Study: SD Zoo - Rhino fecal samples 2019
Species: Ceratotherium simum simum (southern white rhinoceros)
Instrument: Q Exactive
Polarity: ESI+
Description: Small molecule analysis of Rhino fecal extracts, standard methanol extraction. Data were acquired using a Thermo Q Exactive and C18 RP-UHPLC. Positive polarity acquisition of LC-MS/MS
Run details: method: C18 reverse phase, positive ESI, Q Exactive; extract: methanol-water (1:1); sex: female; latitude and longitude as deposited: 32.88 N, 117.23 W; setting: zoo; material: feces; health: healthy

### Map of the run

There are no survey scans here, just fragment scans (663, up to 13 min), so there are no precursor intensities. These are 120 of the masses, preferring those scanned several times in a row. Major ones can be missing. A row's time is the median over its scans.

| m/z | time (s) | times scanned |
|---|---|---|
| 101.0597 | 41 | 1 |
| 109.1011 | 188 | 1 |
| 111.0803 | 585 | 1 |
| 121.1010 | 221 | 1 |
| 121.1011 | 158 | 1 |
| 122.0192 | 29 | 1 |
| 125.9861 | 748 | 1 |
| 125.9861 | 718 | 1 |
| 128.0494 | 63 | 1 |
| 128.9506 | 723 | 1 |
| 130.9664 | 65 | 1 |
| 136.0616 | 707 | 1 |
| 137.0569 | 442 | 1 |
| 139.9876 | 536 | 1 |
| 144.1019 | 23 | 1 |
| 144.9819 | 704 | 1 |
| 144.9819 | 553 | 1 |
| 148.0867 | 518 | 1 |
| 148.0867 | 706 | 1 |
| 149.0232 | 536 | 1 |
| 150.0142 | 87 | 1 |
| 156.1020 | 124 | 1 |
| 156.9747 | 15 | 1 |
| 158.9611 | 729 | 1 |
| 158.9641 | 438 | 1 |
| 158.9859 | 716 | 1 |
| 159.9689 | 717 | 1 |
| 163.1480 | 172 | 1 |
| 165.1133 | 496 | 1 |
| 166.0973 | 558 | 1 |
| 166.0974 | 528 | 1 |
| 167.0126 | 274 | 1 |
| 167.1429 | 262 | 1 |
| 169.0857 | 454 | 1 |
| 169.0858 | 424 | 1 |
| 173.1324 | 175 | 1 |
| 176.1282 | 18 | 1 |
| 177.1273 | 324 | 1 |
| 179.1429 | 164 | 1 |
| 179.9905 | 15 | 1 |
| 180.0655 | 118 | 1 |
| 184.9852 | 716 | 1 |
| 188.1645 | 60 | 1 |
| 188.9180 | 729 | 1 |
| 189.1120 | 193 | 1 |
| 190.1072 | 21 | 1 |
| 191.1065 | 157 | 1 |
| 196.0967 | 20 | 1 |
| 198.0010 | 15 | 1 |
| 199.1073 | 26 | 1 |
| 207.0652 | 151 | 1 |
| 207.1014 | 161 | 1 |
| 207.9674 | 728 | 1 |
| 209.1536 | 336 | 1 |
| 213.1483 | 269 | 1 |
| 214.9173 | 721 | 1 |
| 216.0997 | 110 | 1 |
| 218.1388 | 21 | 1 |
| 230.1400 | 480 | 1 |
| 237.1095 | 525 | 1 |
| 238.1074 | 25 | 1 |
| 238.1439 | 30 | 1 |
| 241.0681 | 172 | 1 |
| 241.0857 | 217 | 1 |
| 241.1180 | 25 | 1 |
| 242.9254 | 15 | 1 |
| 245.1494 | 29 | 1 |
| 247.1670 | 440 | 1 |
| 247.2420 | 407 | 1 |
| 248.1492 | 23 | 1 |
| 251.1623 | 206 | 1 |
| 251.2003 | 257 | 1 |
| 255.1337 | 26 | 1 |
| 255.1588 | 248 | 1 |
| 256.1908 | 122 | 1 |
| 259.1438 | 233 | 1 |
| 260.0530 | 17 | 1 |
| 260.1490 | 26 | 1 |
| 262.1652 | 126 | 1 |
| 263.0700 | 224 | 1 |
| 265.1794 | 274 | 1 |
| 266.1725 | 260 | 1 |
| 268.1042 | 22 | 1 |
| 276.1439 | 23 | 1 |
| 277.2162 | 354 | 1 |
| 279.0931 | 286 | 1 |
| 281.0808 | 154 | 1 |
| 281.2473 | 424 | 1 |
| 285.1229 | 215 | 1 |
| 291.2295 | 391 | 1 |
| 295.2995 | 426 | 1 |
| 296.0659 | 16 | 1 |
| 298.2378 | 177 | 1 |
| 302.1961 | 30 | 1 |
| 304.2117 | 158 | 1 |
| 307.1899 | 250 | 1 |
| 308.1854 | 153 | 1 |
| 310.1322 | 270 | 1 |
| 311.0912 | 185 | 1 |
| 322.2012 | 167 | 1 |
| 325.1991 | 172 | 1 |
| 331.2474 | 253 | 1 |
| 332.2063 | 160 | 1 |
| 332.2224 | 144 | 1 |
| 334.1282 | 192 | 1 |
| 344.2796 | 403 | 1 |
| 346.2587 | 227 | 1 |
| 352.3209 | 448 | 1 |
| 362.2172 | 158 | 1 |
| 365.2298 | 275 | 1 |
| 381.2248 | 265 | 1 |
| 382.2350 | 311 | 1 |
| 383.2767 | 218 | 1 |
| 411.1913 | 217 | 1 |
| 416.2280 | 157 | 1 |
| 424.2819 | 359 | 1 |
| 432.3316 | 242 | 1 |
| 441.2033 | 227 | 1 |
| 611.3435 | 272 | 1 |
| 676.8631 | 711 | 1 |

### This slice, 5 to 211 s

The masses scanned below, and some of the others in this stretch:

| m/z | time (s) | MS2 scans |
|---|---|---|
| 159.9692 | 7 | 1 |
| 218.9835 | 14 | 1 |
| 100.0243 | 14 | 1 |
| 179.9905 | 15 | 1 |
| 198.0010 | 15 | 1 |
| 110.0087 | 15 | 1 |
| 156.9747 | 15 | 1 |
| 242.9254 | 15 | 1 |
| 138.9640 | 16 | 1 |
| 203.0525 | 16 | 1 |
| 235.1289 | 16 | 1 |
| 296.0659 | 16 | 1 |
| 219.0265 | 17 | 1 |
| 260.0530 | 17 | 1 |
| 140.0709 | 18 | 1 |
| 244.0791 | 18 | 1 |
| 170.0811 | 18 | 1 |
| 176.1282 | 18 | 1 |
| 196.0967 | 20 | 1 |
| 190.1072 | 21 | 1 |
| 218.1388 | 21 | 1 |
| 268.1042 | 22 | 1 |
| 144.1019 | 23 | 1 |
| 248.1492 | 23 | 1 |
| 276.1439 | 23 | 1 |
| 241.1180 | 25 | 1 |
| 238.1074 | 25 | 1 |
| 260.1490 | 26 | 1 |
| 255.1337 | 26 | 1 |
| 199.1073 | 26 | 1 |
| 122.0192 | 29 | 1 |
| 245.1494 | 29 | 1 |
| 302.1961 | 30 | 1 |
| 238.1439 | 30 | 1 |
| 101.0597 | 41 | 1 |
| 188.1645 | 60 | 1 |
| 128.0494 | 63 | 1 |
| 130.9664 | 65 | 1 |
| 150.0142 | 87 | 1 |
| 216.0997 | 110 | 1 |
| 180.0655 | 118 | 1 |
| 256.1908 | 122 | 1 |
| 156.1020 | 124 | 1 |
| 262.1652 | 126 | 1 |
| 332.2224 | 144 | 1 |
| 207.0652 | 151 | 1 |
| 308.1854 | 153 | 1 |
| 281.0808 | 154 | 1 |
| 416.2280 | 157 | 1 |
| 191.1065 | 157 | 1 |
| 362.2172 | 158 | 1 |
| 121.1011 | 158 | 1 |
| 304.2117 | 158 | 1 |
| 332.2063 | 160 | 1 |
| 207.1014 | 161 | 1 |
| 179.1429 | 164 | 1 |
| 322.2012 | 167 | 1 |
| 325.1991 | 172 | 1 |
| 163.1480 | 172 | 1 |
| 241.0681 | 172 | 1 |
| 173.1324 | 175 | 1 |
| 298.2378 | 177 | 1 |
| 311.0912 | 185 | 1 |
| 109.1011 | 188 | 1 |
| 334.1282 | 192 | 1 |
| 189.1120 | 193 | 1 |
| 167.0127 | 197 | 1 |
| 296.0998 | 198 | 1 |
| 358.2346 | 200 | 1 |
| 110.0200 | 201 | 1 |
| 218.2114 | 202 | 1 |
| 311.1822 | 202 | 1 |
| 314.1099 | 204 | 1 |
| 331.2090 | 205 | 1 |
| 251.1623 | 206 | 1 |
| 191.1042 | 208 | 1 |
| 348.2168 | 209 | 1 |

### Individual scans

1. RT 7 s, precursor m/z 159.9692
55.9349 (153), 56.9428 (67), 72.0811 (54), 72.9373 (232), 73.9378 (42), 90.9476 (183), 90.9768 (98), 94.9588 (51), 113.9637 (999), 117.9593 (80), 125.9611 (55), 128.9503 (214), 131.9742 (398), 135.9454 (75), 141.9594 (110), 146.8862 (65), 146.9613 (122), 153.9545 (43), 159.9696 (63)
Likely inorganic or metal-containing ion.

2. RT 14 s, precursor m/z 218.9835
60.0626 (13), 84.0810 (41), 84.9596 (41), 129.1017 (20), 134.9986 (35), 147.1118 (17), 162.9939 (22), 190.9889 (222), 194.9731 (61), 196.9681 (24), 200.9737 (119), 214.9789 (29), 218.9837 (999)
Ion formula probably C7H4N2NaO3S+. The call may need more than this one scan.
Annotated peaks: 218.9837 C7H4N2NaO3S+ precursor; 190.9889 C6H4N2NaO2S+ (loss of CO); 162.9939 C5H4N2NaOS+ (loss of C2O2); 134.9986 C4H4N2NaS+ (loss of C3O3)

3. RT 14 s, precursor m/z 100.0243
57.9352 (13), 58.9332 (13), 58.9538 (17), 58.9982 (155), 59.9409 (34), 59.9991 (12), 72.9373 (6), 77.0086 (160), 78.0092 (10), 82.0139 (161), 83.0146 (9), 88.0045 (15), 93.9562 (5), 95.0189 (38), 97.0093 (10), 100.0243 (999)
Likely magnesium adduct ion: MgC2H6NO2+.

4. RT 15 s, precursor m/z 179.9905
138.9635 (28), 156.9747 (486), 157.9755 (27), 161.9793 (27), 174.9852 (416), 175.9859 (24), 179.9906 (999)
Likely inorganic or metal-containing ion.

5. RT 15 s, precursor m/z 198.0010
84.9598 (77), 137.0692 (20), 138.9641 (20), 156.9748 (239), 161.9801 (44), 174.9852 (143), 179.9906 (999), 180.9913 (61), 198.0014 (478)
Ion C5H5NNaO6+, likely [M+Na]+ of C5H5NO6; structure open.
Annotated peaks: 198.0014 C5H5NNaO6+ precursor; 179.9906 C5H3NNaO5+ (loss of H2O); 156.9748 C3H2NaO6+ (loss of C2H3N)
Ranked candidates for C5H5NO6 [M+Na]+: N=C(C(=O)O)C(C(=O)O)C(=O)O (in silico) 11%; O=C1NC(=O)C(O)(O)C(O)=C1O (in silico) 4%; something else 85%

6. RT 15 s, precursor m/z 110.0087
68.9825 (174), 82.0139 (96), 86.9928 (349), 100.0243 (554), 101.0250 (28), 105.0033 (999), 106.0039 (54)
Likely magnesium adduct ion: MgC3H4NO2+.

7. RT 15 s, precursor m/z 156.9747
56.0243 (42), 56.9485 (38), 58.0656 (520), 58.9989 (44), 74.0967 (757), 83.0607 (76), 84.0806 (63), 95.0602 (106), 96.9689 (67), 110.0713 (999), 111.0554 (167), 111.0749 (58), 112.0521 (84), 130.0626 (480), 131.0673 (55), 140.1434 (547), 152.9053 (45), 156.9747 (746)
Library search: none. No formula scored well.

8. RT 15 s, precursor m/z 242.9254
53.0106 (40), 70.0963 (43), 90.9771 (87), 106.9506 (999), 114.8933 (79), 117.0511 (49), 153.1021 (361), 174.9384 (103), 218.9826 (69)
Likely inorganic or metal-containing ion.

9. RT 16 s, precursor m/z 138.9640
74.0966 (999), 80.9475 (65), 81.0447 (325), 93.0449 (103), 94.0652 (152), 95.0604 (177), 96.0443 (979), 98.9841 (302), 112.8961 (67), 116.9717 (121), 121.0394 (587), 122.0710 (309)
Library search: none. No formula scored well.

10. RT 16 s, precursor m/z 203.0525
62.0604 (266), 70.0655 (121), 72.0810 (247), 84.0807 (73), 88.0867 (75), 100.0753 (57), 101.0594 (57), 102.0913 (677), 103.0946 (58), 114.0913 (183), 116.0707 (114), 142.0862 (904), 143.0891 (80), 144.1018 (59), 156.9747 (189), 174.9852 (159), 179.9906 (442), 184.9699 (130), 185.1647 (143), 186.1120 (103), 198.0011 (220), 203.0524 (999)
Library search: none. No formula scored well. Small ions: 101.0594 C5H9O2+.

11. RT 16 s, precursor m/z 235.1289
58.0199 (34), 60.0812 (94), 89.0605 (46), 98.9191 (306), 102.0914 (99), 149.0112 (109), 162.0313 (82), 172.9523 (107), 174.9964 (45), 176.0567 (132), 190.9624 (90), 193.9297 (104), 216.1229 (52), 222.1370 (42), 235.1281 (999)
Ion formula probably C9H19N2O5+. Another ion of the same compound would help confirm this.

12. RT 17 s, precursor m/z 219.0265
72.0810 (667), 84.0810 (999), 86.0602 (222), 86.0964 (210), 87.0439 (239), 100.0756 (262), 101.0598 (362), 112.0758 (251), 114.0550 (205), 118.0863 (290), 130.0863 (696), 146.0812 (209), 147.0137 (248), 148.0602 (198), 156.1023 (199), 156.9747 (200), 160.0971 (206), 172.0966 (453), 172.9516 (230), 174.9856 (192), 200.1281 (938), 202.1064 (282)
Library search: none. No formula scored well. Small ions: 114.0550 C5H8NO2+, 86.0602 C4H8NO+.

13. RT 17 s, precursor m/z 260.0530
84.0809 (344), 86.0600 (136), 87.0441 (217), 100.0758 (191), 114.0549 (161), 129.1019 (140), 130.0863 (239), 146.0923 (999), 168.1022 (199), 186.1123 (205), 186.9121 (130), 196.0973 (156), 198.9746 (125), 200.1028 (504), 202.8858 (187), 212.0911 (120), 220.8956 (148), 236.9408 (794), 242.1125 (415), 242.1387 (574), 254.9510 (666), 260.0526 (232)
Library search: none. No formula scored well. Small ions: 114.0549 C5H8NO2+, 100.0758 C5H10NO+, 87.0441 C4H7O2+, 86.0600 C4H8NO+.

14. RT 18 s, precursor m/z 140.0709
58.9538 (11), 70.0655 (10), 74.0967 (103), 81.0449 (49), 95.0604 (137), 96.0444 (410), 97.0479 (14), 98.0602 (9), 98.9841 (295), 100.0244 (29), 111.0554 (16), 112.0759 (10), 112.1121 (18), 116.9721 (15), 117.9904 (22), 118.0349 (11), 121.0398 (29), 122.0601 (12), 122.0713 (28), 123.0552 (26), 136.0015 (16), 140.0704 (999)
The ion is C7H10NO2+. May be an in-source fragment.

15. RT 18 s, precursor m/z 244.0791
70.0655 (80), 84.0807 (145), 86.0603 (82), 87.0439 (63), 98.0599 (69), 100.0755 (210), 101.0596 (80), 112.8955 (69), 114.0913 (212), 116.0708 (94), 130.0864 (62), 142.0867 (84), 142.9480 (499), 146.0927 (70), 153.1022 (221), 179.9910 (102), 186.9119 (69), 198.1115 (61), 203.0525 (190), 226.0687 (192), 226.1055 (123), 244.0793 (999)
Ion C8H15NNaO6+, likely [M+Na]+ of C8H15NO6; structure open. This scan alone may not settle the call.
Annotated peaks: 244.0793 C8H15NNaO6+ precursor; 226.0687 C8H13NNaO5+ (loss of H2O); 203.0525 C6H12NaO6+ (loss of C2H3N); 142.0867 C7H12NO2+; 130.0864 C6H12NO2+; 116.0708 C5H10NO2+; 114.0913 C6H12NO+; 101.0596 C5H9O2+; 100.0755 C5H10NO+; 98.0599 C5H8NO+; 87.0439 C4H7O2+; 86.0603 C4H8NO+; 84.0807 C5H10N+; 70.0655 C4H8N+

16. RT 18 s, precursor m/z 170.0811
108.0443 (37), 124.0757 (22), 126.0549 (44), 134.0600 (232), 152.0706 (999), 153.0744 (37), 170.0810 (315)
[M+H]+ of C8H11NO3, probably pyridoxine, Cc1ncc(CO)c(CO)c1O.
Annotated peaks: 170.0810 C8H12NO3+ precursor; 152.0706 C8H10NO2+ (loss of H2O); 134.0600 C8H8NO+ (loss of 2 H2O); 126.0549 C6H8NO2+ (loss of C2H4O)
Ranked candidates for C8H11NO3 [M+H]+: pyridoxine, Cc1ncc(CO)c(CO)c1O 80%; something else 20%

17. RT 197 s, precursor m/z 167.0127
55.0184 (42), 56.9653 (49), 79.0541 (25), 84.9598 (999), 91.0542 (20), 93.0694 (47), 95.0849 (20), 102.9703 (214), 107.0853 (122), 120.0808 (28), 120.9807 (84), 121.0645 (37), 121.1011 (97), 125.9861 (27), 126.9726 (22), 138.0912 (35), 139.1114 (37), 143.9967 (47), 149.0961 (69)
Likely inorganic or metal-containing ion.

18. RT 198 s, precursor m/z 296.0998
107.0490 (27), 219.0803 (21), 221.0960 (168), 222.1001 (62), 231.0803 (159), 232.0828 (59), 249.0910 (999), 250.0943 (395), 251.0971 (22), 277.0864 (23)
Ion formula probably C18H15O4+. The selected precursor is its M+1 isotope peak.

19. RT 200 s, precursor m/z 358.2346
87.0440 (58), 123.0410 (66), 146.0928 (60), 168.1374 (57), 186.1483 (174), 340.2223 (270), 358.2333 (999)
Ion formula probably C17H32N3O5+. This scan alone may not settle the call.
Annotated peaks: 358.2333 C17H32N3O5+ precursor; 340.2223 C17H30N3O4+ (loss of H2O); 186.1483 C10H20NO2+; 168.1374 C10H18NO+; 146.0928 C5H12N3O2+; 87.0440 C4H7O2+

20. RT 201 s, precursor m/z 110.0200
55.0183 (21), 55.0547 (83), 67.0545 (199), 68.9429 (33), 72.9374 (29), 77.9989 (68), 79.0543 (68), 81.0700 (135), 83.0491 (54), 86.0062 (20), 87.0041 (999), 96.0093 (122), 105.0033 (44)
Likely inorganic or metal-containing ion. This scan alone may not settle the call.

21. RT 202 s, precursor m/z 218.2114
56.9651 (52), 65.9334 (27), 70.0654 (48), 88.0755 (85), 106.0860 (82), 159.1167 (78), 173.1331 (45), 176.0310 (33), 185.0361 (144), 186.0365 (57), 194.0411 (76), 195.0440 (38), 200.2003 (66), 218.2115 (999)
The ion is C12H28NO2+.

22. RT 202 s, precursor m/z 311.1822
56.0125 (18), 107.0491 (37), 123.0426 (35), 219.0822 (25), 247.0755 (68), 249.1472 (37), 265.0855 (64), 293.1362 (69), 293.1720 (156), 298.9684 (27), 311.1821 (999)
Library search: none. No formula scored well. Losses from the precursor: H2O to 293.1720. Small ions: 107.0491 C7H7O+.

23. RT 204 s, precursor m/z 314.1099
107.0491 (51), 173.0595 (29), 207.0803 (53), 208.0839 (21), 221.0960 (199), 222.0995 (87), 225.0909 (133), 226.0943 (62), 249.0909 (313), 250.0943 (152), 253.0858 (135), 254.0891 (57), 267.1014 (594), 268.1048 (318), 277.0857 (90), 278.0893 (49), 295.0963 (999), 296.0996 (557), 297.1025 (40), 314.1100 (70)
Ion formula probably C18H17O5+. The selected precursor is its M+1 isotope peak.

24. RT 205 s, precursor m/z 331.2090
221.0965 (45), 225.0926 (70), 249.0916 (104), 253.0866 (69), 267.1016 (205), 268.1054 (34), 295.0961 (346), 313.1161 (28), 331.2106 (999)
The ion is C15H32NaO6+. Another ion of the same compound would help confirm this.

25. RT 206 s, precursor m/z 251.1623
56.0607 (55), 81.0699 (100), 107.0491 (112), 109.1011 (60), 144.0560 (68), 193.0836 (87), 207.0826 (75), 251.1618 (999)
Ion C13H24NaO3+, likely [M+Na]+ of C13H24O3; structure open. This scan alone may not settle the call.
Annotated peaks: 251.1618 C13H24NaO3+ precursor; 193.0836 C9H14NaO3+ (loss of C4H10); 109.1011 C8H13+; 107.0491 C7H7O+; 81.0699 C6H9+
Ranked candidates for C13H24O3 [M+Na]+: CC1CCC(C(C)C)C2(C1)OCC(CO)O2 40%; methyl (2R,3S)-3-nonyloxirane-2-carboxylate, CCCCCCCCCC1OC1C(=O)OC 3%; something else 57%

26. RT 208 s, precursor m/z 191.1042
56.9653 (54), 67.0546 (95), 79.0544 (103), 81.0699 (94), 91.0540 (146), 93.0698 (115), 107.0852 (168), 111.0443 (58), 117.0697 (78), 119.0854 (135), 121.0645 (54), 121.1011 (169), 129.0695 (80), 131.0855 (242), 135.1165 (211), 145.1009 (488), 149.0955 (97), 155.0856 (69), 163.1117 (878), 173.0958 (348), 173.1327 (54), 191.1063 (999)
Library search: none. No formula scored well. Small ions: 135.1165 C10H15+, 121.1011 C9H13+, 121.0645 C8H9O+, 119.0854 C9H11+, 117.0697 C9H9+, 111.0443 C6H7O2+, 107.0852 C8H11+, 93.0698 C7H9+, 81.0699 C6H9+, 79.0544 C6H7+, 67.0546 C5H7+.

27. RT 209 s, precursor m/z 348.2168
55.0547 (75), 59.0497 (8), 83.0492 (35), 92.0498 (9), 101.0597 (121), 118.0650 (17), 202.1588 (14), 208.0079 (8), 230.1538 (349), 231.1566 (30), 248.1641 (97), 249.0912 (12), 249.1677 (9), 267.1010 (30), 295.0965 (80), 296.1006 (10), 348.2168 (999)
Ion formula probably C20H30NO4+.
Annotated peaks: 348.2168 C20H30NO4+ precursor; 248.1641 C15H22NO2+; 230.1538 C15H20NO+; 202.1588 C14H20N+; 118.0650 C8H8N+; 101.0597 C5H9O2+; 83.0492 C5H7O+; 55.0547 C4H7+
Ranked candidates for C20H30NO4 [M]+: O=C(O)CCCCCCCC=Cc1cccc[n+]1CCCCC(=O)O (in silico) 13%; O=C(O)CCCCCCCC=Cc1ccc[n+](CCCCC(=O)O)c1 (in silico) 4%; something else 83%

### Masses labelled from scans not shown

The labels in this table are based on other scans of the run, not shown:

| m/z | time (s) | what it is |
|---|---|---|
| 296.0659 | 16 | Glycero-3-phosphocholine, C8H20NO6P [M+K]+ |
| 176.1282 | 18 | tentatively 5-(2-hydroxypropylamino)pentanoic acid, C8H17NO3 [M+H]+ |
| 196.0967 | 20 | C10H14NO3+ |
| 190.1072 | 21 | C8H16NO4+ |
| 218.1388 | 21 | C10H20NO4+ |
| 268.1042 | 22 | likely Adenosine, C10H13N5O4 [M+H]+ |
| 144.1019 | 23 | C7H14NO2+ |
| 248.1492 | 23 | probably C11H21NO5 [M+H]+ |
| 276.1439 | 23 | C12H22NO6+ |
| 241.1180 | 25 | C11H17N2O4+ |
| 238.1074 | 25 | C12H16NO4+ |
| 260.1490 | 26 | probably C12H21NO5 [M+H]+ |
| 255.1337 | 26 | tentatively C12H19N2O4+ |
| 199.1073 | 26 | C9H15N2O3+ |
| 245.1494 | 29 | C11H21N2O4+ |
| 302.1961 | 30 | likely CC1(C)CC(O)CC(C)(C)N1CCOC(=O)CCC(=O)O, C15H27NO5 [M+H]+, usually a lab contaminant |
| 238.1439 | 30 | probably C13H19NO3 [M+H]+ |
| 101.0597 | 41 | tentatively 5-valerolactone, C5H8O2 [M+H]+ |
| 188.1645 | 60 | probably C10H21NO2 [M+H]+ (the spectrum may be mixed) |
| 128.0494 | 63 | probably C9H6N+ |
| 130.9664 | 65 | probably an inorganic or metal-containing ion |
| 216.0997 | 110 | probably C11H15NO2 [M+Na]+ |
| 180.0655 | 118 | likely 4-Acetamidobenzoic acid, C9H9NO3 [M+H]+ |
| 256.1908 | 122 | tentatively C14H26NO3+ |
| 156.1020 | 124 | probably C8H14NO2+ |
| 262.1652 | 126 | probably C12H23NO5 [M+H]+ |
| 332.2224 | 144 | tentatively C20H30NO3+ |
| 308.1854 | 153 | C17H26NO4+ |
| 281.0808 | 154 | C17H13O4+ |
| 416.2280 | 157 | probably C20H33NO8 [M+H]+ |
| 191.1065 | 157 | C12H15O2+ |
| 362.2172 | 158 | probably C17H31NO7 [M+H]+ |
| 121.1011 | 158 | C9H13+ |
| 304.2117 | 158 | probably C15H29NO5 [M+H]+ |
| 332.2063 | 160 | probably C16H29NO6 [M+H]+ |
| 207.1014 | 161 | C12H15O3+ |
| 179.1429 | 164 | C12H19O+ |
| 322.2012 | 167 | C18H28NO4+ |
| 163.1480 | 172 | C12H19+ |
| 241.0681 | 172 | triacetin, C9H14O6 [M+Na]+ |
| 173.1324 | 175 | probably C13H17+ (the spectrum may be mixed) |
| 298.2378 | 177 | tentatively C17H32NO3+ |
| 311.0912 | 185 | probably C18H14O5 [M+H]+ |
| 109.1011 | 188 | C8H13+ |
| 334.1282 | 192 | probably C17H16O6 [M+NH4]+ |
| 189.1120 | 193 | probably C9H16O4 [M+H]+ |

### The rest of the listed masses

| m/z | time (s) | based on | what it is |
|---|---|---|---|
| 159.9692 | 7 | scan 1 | probably an inorganic or metal-containing ion |
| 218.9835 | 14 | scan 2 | tentatively C7H4N2NaO3S+ |
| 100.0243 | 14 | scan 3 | probably a magnesium adduct ion |
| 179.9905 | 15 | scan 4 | probably an inorganic or metal-containing ion |
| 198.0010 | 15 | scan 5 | probably C5H5NO6 [M+Na]+ |
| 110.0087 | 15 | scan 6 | probably a magnesium adduct ion |
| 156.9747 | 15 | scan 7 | no label |
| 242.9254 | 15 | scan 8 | probably an inorganic or metal-containing ion |
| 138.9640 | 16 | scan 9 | no label |
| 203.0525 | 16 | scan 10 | no label |
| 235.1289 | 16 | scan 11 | tentatively C9H19N2O5+ |
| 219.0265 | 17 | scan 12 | no label |
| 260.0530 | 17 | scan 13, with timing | probably [M+K]+ of the molecule that gives 244.0791 (C8H15NO6) |
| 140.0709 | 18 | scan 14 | probably C7H10NO2+ |
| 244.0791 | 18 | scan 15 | probably C8H15NO6 [M+Na]+ |
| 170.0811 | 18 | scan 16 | likely pyridoxine, C8H11NO3 [M+H]+ |
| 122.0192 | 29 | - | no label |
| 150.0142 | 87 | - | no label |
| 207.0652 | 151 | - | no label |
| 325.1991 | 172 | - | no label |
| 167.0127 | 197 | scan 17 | probably an inorganic or metal-containing ion |
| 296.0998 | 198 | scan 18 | perhaps an isotope peak of C18H15O4+ |
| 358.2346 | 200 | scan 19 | tentatively C17H32N3O5+ |
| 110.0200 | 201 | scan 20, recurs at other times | probably an inorganic or metal-containing ion (perhaps background, or a peak's tail) |
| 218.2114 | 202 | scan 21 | probably C12H28NO2+ |
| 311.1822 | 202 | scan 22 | no label |
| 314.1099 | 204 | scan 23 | perhaps an isotope peak of C18H17O5+ |
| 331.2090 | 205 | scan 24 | probably C15H32NaO6+ |
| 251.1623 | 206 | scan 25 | probably C13H24O3 [M+Na]+ |
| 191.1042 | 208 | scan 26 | no label |
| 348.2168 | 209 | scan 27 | tentatively C20H30NO4+ |

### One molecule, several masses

- At 18 s, 2 masses probably come from one molecule, C8H15NO6: 244.0791 [M+Na]+ and 260.0530 [M+K]+.